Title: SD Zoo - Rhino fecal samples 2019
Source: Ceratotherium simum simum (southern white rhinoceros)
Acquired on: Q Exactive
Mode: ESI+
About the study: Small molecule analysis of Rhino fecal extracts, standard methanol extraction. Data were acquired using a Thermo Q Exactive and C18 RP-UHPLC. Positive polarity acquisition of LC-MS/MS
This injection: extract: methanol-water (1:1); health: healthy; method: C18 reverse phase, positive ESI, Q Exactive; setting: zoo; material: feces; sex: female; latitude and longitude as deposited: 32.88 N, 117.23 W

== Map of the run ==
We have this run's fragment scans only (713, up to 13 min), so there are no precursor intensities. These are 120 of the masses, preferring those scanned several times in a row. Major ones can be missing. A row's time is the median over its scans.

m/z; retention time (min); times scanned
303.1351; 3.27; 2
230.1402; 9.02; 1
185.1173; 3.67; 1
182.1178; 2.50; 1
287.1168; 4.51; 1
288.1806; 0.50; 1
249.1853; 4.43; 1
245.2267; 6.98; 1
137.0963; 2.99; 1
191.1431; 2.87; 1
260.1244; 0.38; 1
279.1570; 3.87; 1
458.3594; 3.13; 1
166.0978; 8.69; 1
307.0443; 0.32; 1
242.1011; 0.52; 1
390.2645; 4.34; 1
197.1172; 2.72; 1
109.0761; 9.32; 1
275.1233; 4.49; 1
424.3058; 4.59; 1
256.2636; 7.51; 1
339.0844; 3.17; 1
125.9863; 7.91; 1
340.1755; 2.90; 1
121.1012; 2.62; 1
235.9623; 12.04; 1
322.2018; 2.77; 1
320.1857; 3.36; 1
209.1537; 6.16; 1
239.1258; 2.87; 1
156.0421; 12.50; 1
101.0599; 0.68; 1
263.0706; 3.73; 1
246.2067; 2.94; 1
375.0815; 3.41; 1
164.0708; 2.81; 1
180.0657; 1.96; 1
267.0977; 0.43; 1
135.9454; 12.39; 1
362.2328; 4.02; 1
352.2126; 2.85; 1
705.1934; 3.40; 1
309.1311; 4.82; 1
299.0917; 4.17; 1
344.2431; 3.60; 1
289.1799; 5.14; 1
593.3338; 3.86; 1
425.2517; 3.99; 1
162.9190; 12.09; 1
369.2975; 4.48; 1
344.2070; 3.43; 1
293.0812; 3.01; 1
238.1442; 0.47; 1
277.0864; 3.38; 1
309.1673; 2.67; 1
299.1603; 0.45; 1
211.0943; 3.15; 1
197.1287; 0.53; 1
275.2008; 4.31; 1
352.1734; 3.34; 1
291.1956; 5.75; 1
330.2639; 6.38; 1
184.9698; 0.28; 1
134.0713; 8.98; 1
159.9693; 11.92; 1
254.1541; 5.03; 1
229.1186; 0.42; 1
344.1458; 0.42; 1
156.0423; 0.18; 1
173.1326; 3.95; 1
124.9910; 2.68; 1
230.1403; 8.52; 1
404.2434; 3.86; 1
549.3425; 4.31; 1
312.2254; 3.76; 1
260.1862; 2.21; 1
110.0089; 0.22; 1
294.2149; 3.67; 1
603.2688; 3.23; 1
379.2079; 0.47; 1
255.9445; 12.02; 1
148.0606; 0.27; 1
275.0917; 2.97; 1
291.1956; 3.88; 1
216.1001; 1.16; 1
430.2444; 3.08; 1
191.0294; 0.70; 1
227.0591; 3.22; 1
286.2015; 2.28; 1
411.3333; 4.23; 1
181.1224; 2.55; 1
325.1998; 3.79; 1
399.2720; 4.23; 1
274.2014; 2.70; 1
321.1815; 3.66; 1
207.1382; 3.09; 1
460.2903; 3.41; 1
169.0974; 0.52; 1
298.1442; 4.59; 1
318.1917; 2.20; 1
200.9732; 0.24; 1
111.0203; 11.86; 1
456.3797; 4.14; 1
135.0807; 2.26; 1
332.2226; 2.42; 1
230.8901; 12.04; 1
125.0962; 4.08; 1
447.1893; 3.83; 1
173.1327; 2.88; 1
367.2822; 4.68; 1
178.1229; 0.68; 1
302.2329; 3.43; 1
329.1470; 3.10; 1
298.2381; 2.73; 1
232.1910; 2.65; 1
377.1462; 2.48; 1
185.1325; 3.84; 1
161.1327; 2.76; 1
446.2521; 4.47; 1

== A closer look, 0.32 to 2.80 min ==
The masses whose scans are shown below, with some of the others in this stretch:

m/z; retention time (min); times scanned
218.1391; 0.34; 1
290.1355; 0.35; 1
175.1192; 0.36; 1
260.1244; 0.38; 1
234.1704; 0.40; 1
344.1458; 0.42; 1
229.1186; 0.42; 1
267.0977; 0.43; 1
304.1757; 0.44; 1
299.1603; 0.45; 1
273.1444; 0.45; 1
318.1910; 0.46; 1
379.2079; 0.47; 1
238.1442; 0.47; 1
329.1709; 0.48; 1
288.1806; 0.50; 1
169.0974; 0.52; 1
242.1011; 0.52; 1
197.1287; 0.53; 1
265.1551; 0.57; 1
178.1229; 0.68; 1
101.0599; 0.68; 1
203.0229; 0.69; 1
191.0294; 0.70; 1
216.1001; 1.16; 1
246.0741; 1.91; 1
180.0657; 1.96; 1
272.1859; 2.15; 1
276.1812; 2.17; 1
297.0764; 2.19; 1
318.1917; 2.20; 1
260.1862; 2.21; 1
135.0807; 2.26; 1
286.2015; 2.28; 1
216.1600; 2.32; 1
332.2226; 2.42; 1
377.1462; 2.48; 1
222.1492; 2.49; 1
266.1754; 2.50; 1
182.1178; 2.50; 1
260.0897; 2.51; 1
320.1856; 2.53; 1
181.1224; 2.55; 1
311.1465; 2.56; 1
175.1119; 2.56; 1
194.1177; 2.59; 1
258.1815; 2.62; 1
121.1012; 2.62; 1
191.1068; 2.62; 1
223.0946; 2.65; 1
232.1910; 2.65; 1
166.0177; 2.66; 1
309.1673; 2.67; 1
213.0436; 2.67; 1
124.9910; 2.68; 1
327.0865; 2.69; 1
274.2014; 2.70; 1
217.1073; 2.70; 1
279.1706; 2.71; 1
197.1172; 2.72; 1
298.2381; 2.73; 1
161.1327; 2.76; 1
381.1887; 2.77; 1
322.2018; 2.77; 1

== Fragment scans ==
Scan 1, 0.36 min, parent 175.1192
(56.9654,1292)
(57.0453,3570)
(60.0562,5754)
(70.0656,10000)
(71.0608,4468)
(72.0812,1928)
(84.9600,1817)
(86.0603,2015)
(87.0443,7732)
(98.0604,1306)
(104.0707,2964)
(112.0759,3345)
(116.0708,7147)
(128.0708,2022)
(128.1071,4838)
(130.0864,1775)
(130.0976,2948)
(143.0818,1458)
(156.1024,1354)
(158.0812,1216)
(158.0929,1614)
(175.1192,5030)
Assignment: Ion formula C6H15N4O2+; adduct and structure open. Likely class: Carboxylic acids and derivatives.
Peak formulas, by exact mass:
- 57.0453 = C2H5N2+
- 70.0656 = C4H8N+
- 71.0608 = C3H7N2+
- 72.0812 = C4H10N+
- 86.0603 = C4H8NO+ (C2H7N3O lost)
- 87.0443 = C4H7O2+ (C2H8N4 lost)
- 98.0604 = C5H8NO+ (CH7N3O lost)
- 104.0707 = C4H10NO2+ (C2H5N3 lost)
- 116.0708 = C5H10NO2+ (CH5N3 lost)
- 130.0976 = C5H12N3O+ (CH3NO lost)
- 158.0929 = C6H12N3O2+ (NH3 lost)
- 175.1192 = C6H15N4O2+ precursor

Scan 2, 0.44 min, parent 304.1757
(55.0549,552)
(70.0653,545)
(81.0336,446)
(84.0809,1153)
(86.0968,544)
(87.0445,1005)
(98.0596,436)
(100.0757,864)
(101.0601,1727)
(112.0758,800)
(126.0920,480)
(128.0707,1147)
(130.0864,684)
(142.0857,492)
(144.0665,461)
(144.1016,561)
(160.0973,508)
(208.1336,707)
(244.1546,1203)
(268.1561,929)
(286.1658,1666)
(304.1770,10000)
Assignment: Ion formula C14H26NO6+; adduct and structure open.
Peak formulas, by exact mass:
- 55.0549 = C4H7+
- 70.0653 = C4H8N+
- 81.0336 = C5H5O+
- 84.0809 = C5H10N+
- 86.0968 = C5H12N+
- 87.0445 = C4H7O2+
- 98.0596 = C5H8NO+
- 100.0757 = C5H10NO+
- 101.0601 = C5H9O2+
- 112.0758 = C6H10NO+
- 126.0920 = C7H12NO+
- 128.0707 = C6H10NO2+
- 130.0864 = C6H12NO2+
- 142.0857 = C7H12NO2+
- 144.0665 = C6H10NO3+
- 144.1016 = C7H14NO2+
- 160.0973 = C7H14NO3+
- 208.1336 = C12H18NO2+
- 244.1546 = C12H22NO4+ (C2H4O2 lost)
- 286.1658 = C14H24NO5+ (H2O lost)
- 304.1770 = C14H26NO6+ precursor

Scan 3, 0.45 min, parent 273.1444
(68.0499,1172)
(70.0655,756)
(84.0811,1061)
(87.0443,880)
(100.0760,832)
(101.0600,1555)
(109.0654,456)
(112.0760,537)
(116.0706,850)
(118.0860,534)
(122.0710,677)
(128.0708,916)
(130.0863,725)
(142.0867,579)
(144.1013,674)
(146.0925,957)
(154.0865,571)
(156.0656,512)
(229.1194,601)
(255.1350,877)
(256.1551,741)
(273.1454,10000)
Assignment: C12H21N2O5+; most likely C12H20N2O5 as [M+H]+. No structure assigned.
Peak formulas, by exact mass:
- 68.0499 = C4H6N+
- 70.0655 = C4H8N+
- 84.0811 = C5H10N+
- 87.0443 = C4H7O2+
- 100.0760 = C5H10NO+
- 101.0600 = C5H9O2+
- 109.0654 = C7H9O+
- 112.0760 = C6H10NO+
- 116.0706 = C5H10NO2+
- 118.0860 = C5H12NO2+
- 128.0708 = C6H10NO2+
- 130.0863 = C6H12NO2+
- 142.0867 = C7H12NO2+
- 144.1013 = C7H14NO2+
- 154.0865 = C8H12NO2+
- 156.0656 = C7H10NO3+
- 229.1194 = C10H17N2O4+ (C2H4O lost)
- 255.1350 = C12H19N2O4+ (H2O lost)
- 273.1454 = C12H21N2O5+ precursor

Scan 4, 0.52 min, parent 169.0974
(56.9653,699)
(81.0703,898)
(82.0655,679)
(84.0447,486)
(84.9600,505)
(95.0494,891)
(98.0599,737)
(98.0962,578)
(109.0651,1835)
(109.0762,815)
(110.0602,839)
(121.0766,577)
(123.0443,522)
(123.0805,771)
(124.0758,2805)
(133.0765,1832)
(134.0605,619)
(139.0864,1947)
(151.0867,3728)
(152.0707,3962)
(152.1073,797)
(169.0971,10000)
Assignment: Ion formula C8H13N2O2+; adduct and structure open.
Peak formulas, by exact mass:
- 81.0703 = C6H9+ (C2H4N2O2 lost)
- 82.0655 = C5H8N+ (C3H5NO2 lost)
- 84.0447 = C4H6NO+ (C4H7NO lost)
- 95.0494 = C6H7O+ (C2H6N2O lost)
- 98.0599 = C5H8NO+ (C3H5NO lost)
- 98.0962 = C6H12N+ (C2HNO2 lost)
- 109.0651 = C7H9O+ (CH4N2O lost)
- 109.0762 = C6H9N2+ (C2H4O2 lost)
- 110.0602 = C6H8NO+ (C2H5NO lost)
- 121.0766 = C7H9N2+ (CH4O2 lost)
- 123.0443 = C7H7O2+ (CH6N2 lost)
- 124.0758 = C7H10NO+ (CH3NO lost)
- 133.0765 = C8H9N2+ (2 H2O lost)
- 134.0605 = C8H8NO+ (H2O + NH3 lost)
- 139.0864 = C7H11N2O+ (CH2O lost)
- 151.0867 = C8H11N2O+ (H2O lost)
- 152.0707 = C8H10NO2+ (NH3 lost)
- 169.0971 = C8H13N2O2+ precursor

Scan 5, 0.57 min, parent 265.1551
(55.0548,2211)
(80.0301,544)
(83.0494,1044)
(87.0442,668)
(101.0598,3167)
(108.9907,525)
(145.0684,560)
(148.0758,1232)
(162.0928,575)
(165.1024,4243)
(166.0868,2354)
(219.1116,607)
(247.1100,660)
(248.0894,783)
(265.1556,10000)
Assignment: Ion formula C14H21N2O3+; adduct and structure open.
Peak formulas, by exact mass:
- 55.0548 = C4H7+
- 83.0494 = C5H7O+
- 87.0442 = C4H7O2+
- 101.0598 = C5H9O2+
- 148.0758 = C9H10NO+
- 165.1024 = C9H13N2O+
- 166.0868 = C9H12NO2+ (C5H9NO lost)
- 265.1556 = C14H21N2O3+ precursor

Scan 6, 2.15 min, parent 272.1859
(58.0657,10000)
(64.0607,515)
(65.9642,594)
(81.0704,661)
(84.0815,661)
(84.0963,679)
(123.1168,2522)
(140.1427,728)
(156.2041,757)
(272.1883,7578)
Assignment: Low-mass fragments fit 123.1168 C9H15+, 81.0704 C6H9+.

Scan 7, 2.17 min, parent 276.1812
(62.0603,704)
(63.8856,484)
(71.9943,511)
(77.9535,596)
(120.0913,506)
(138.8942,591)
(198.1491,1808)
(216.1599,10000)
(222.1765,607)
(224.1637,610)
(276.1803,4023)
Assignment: C13H26NO5+; most likely C13H25NO5 as [M+H]+. No structure assigned.
Peak formulas, by exact mass:
- 62.0603 = C2H8NO+
- 198.1491 = C11H20NO2+ (C2H6O3 lost)
- 216.1599 = C11H22NO3+ (C2H4O2 lost)
- 276.1803 = C13H26NO5+ precursor

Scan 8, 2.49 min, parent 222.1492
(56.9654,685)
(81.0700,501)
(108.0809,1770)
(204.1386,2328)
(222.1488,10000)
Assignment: Ion formula C13H20NO2+; adduct and structure open.
Peak formulas, by exact mass:
- 81.0700 = C6H9+
- 108.0809 = C7H10N+
- 204.1386 = C13H18NO+ (H2O lost)
- 222.1488 = C13H20NO2+ precursor

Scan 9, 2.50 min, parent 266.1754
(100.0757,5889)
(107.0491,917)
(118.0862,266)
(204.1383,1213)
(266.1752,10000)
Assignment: Ion formula C15H24NO3+; adduct and structure open.
Peak formulas, by exact mass:
- 100.0757 = C5H10NO+
- 107.0491 = C7H7O+
- 118.0862 = C5H12NO2+
- 204.1383 = C13H18NO+ (C2H6O2 lost)
- 266.1752 = C15H24NO3+ precursor

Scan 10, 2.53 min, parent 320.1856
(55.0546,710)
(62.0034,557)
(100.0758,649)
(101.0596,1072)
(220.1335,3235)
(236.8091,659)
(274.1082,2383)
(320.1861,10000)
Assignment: C18H26NO4+; most likely C18H25NO4 as [M+H]+. No structure assigned.
Peak formulas, by exact mass:
- 55.0546 = C4H7+
- 62.0034 = C4N+
- 100.0758 = C5H10NO+
- 101.0596 = C5H9O2+
- 220.1335 = C13H18NO2+
- 320.1861 = C18H26NO4+ precursor
Candidates for C18H25NO4 [M+H]+, with the chance of each:
- Cc1ccc(CC2(C(=O)O)CCCN2C(=O)OC(C)(C)C)cc1, p=0.12
- something else, p=0.88

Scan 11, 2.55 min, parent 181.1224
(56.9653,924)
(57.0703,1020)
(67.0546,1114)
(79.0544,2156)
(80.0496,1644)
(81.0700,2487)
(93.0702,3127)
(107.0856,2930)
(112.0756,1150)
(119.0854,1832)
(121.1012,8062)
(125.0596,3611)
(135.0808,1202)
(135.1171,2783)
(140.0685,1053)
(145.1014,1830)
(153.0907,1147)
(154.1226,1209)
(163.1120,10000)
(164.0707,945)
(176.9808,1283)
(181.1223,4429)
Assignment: C11H17O2+; most likely C11H16O2 as [M+H]+. No structure assigned.
Peak formulas, by exact mass:
- 57.0703 = C4H9+
- 67.0546 = C5H7+
- 79.0544 = C6H7+
- 81.0700 = C6H9+
- 93.0702 = C7H9+ (C4H8O2 lost)
- 107.0856 = C8H11+ (C3H6O2 lost)
- 119.0854 = C9H11+ (C2H6O2 lost)
- 121.1012 = C9H13+ (C2H4O2 lost)
- 125.0596 = C7H9O2+ (C4H8 lost)
- 135.0808 = C9H11O+ (C2H6O lost)
- 135.1171 = C10H15+ (CH2O2 lost)
- 145.1014 = C11H13+ (2 H2O lost)
- 153.0907 = C9H13O2+ (C2H4 lost)
- 163.1120 = C11H15O+ (H2O lost)
- 181.1223 = C11H17O2+ precursor
Candidates for C11H16O2 [M+H]+, with the chance of each:
- Dihydroactinidiolide, CC1(C)CCCC2(C)OC(=O)C=C12, p=0.30
- 4-(4-methylpent-3-enyl)-2,3-dihydropyran-6-one, CC(C)=CCCC1=CC(=O)OCC1, p=0.05
- something else, p=0.65

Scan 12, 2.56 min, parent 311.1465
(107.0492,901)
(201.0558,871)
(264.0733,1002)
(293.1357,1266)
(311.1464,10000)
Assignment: Best ion formula, uncertain: C14H24NaO6+.
Peak formulas, by exact mass:
- 107.0492 = C7H7O+
- 293.1357 = C14H22NaO5+ (H2O lost)
- 311.1464 = C14H24NaO6+ precursor

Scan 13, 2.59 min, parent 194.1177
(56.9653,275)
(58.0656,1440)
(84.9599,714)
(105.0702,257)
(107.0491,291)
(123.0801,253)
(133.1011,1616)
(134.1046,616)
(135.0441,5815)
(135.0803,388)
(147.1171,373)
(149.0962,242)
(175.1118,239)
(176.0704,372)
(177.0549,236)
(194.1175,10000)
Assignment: C11H16NO2+; most likely C11H15NO2 as [M+H]+. No structure assigned. A better scan would help confirm this.
Peak formulas, by exact mass:
- 58.0656 = C3H8N+
- 105.0702 = C8H9+ (C3H7NO2 lost)
- 107.0491 = C7H7O+ (C4H9NO lost)
- 123.0801 = C8H11O+ (C3H5NO lost)
- 133.1011 = C10H13+ (CH3NO2 lost)
- 135.0441 = C8H7O2+ (C3H9N lost)
- 135.0803 = C9H11O+ (C2H5NO lost)
- 149.0962 = C10H13O+ (CH3NO lost)
- 194.1175 = C11H16NO2+ precursor

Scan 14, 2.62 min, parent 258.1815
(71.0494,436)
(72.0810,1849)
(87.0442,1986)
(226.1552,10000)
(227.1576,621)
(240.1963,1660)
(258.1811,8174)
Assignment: Best ion formula, uncertain: C12H24N3O3+. A better scan would help confirm this.
Peak formulas, by exact mass:
- 71.0494 = C4H7O+
- 72.0810 = C4H10N+
- 87.0442 = C4H7O2+
- 226.1552 = C11H20N3O2+ (CH4O lost)
- 258.1811 = C12H24N3O3+ precursor

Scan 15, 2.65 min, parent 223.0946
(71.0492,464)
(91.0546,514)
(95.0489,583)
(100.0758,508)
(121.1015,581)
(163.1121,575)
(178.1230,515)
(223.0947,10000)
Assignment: C10H16NaO4+; most likely C10H16O4 as [M+Na]+. No structure assigned. A better scan would help confirm this.
Peak formulas, by exact mass:
- 71.0492 = C4H7O+
- 91.0546 = C7H7+
- 95.0489 = C6H7O+
- 121.1015 = C9H13+
- 223.0947 = C10H16NaO4+ precursor
Candidates for C10H16O4 [M+Na]+, with the chance of each:
- Camphoric acid, CC1(C(=O)O)CCC(C(=O)O)C1(C)C, p=0.12
- something else, p=0.88

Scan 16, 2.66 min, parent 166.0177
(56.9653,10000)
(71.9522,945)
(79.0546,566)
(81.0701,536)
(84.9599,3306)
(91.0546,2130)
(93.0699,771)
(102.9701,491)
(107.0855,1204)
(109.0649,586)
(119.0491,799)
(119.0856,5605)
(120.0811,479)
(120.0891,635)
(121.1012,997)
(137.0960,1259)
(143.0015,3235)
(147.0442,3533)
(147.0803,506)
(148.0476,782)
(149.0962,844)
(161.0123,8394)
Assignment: Probably not a sample metabolite as such: calcium adduct ion, CaC6H8NO2+.

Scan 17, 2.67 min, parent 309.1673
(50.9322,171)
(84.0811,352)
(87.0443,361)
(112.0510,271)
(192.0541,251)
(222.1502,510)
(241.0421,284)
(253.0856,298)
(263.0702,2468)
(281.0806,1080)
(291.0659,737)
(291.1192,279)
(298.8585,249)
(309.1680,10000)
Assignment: Low-mass fragments fit 112.0510 C4H6N3O+, 87.0443 C4H7O2+, 84.0811 C5H10N+.

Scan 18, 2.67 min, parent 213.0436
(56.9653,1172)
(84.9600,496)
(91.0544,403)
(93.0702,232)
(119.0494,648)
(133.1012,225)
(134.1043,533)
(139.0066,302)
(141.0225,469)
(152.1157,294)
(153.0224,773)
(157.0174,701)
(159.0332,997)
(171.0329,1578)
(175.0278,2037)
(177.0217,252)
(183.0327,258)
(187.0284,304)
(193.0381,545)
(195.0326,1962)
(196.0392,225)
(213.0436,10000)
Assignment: Probably not a sample metabolite as such: calcium adduct ion, CaC8H13O4+.

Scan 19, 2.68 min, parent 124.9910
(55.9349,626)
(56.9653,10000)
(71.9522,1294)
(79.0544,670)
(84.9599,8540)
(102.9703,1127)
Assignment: Reads as inorganic or metal-containing ion.

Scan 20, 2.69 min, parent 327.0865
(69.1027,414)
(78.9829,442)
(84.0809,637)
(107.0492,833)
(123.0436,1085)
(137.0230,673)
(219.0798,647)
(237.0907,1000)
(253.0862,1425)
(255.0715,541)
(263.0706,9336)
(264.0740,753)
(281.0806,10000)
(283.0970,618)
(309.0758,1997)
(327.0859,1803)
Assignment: C18H15O6+; most likely C18H14O6 as [M+H]+. No structure assigned.
Peak formulas, by exact mass:
- 107.0492 = C7H7O+
- 123.0436 = C7H7O2+
- 137.0230 = C7H5O3+
- 219.0798 = C16H11O+
- 237.0907 = C16H13O2+ (C2H2O4 lost)
- 253.0862 = C16H13O3+ (C2H2O3 lost)
- 263.0706 = C17H11O3+ (CH2O2 + H2O lost)
- 281.0806 = C17H13O4+ (CH2O2 lost)
- 283.0970 = C17H15O4+ (CO2 lost)
- 309.0758 = C18H13O5+ (H2O lost)
- 327.0859 = C18H15O6+ precursor

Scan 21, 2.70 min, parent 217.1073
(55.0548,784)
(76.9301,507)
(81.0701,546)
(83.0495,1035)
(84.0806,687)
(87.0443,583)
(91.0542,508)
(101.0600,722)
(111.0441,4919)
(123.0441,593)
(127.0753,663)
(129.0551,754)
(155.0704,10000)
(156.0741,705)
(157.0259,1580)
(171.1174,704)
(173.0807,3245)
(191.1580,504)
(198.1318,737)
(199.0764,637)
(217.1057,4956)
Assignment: C10H17O5+; most likely C10H16O5 as [M+H]+. No structure assigned.
Peak formulas, by exact mass:
- 55.0548 = C4H7+
- 81.0701 = C6H9+
- 83.0495 = C5H7O+
- 87.0443 = C4H7O2+
- 91.0542 = C7H7+
- 101.0600 = C5H9O2+
- 111.0441 = C6H7O2+
- 123.0441 = C7H7O2+
- 127.0753 = C7H11O2+ (C3H6O3 lost)
- 129.0551 = C6H9O3+ (C4H8O2 lost)
- 155.0704 = C8H11O3+ (C2H6O2 lost)
- 173.0807 = C8H13O4+ (C2H4O lost)
- 217.1057 = C10H17O5+ precursor

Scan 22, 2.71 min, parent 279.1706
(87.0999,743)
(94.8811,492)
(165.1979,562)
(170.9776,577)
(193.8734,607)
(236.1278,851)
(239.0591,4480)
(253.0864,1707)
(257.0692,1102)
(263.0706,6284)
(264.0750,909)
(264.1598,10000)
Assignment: Best ion formula, uncertain: C15H23N2O3+. Some main peaks are unassigned, so the spectrum may be mixed.

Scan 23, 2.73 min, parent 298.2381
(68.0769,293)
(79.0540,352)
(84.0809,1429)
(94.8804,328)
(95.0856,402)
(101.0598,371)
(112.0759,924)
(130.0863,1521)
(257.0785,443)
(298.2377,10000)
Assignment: C17H32NO3+; most likely C17H31NO3 as [M+H]+. No structure assigned.
Peak formulas, by exact mass:
- 79.0540 = C6H7+
- 84.0809 = C5H10N+
- 95.0856 = C7H11+
- 101.0598 = C5H9O2+
- 112.0759 = C6H10NO+
- 130.0863 = C6H12NO2+
- 298.2377 = C17H32NO3+ precursor
Candidates for C17H31NO3 [M+H]+, with the chance of each:
- CCCCCCCCCCC(=O)N1CCCC(C(=O)O)C1 (in silico), p=0.21
- something else, p=0.79

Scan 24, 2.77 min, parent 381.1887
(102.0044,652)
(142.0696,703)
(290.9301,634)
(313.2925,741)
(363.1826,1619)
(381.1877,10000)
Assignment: Best ion formula, uncertain: C18H30NaO7+. A better scan would help confirm this.

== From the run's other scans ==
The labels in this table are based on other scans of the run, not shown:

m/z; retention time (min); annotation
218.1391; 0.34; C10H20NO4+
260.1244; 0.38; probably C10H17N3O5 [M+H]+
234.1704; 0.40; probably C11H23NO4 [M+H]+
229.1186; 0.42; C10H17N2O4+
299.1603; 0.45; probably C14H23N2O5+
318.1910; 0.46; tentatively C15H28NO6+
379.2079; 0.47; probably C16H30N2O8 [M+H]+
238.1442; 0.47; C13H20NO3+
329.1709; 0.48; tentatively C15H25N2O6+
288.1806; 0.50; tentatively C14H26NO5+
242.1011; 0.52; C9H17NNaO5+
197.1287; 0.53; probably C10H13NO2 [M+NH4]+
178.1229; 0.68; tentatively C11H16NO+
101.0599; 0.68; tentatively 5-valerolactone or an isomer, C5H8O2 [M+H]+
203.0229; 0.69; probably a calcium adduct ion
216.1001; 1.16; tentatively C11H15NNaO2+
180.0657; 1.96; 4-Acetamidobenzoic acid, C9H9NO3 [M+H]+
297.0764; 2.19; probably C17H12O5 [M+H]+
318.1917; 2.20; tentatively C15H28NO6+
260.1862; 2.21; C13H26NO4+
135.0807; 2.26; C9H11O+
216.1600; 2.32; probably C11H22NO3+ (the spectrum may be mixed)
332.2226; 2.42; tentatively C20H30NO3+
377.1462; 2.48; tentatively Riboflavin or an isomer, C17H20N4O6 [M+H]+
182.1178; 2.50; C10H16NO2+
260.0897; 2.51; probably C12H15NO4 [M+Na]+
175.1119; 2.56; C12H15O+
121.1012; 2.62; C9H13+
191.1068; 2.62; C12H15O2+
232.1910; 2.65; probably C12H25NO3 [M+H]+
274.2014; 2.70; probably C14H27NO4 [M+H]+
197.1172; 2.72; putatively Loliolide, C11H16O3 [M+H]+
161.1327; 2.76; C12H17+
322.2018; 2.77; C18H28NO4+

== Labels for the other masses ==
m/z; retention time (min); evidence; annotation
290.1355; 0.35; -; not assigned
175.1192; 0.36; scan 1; C6H15N4O2+
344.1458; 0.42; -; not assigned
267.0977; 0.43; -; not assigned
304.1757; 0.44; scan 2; C14H26NO6+
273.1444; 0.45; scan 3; probably C12H20N2O5 [M+H]+
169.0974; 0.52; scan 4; C8H13N2O2+
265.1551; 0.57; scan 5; C14H21N2O3+
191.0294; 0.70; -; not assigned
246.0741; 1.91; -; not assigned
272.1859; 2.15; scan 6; not assigned
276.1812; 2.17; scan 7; probably C13H25NO5 [M+H]+
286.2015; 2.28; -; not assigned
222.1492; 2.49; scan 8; C13H20NO2+
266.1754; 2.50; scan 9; C15H24NO3+
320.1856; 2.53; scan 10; probably C18H25NO4 [M+H]+
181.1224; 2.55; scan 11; probably C11H16O2 [M+H]+
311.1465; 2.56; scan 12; tentatively C14H24NaO6+
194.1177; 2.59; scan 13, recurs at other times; probably C11H15NO2 [M+H]+ (perhaps background, or a peak's tail)
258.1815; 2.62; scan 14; tentatively C12H24N3O3+
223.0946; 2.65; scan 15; probably C10H16O4 [M+Na]+
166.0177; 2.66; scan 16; probably a calcium adduct ion
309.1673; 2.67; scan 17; not assigned
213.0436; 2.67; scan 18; probably a calcium adduct ion
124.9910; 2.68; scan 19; probably an inorganic or metal-containing ion
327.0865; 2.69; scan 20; probably C18H14O6 [M+H]+
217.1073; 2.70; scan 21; probably C10H16O5 [M+H]+
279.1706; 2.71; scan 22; tentatively C15H23N2O3+ (the spectrum may be mixed)
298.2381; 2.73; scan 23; probably C17H31NO3 [M+H]+
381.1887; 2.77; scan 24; tentatively C18H30NaO7+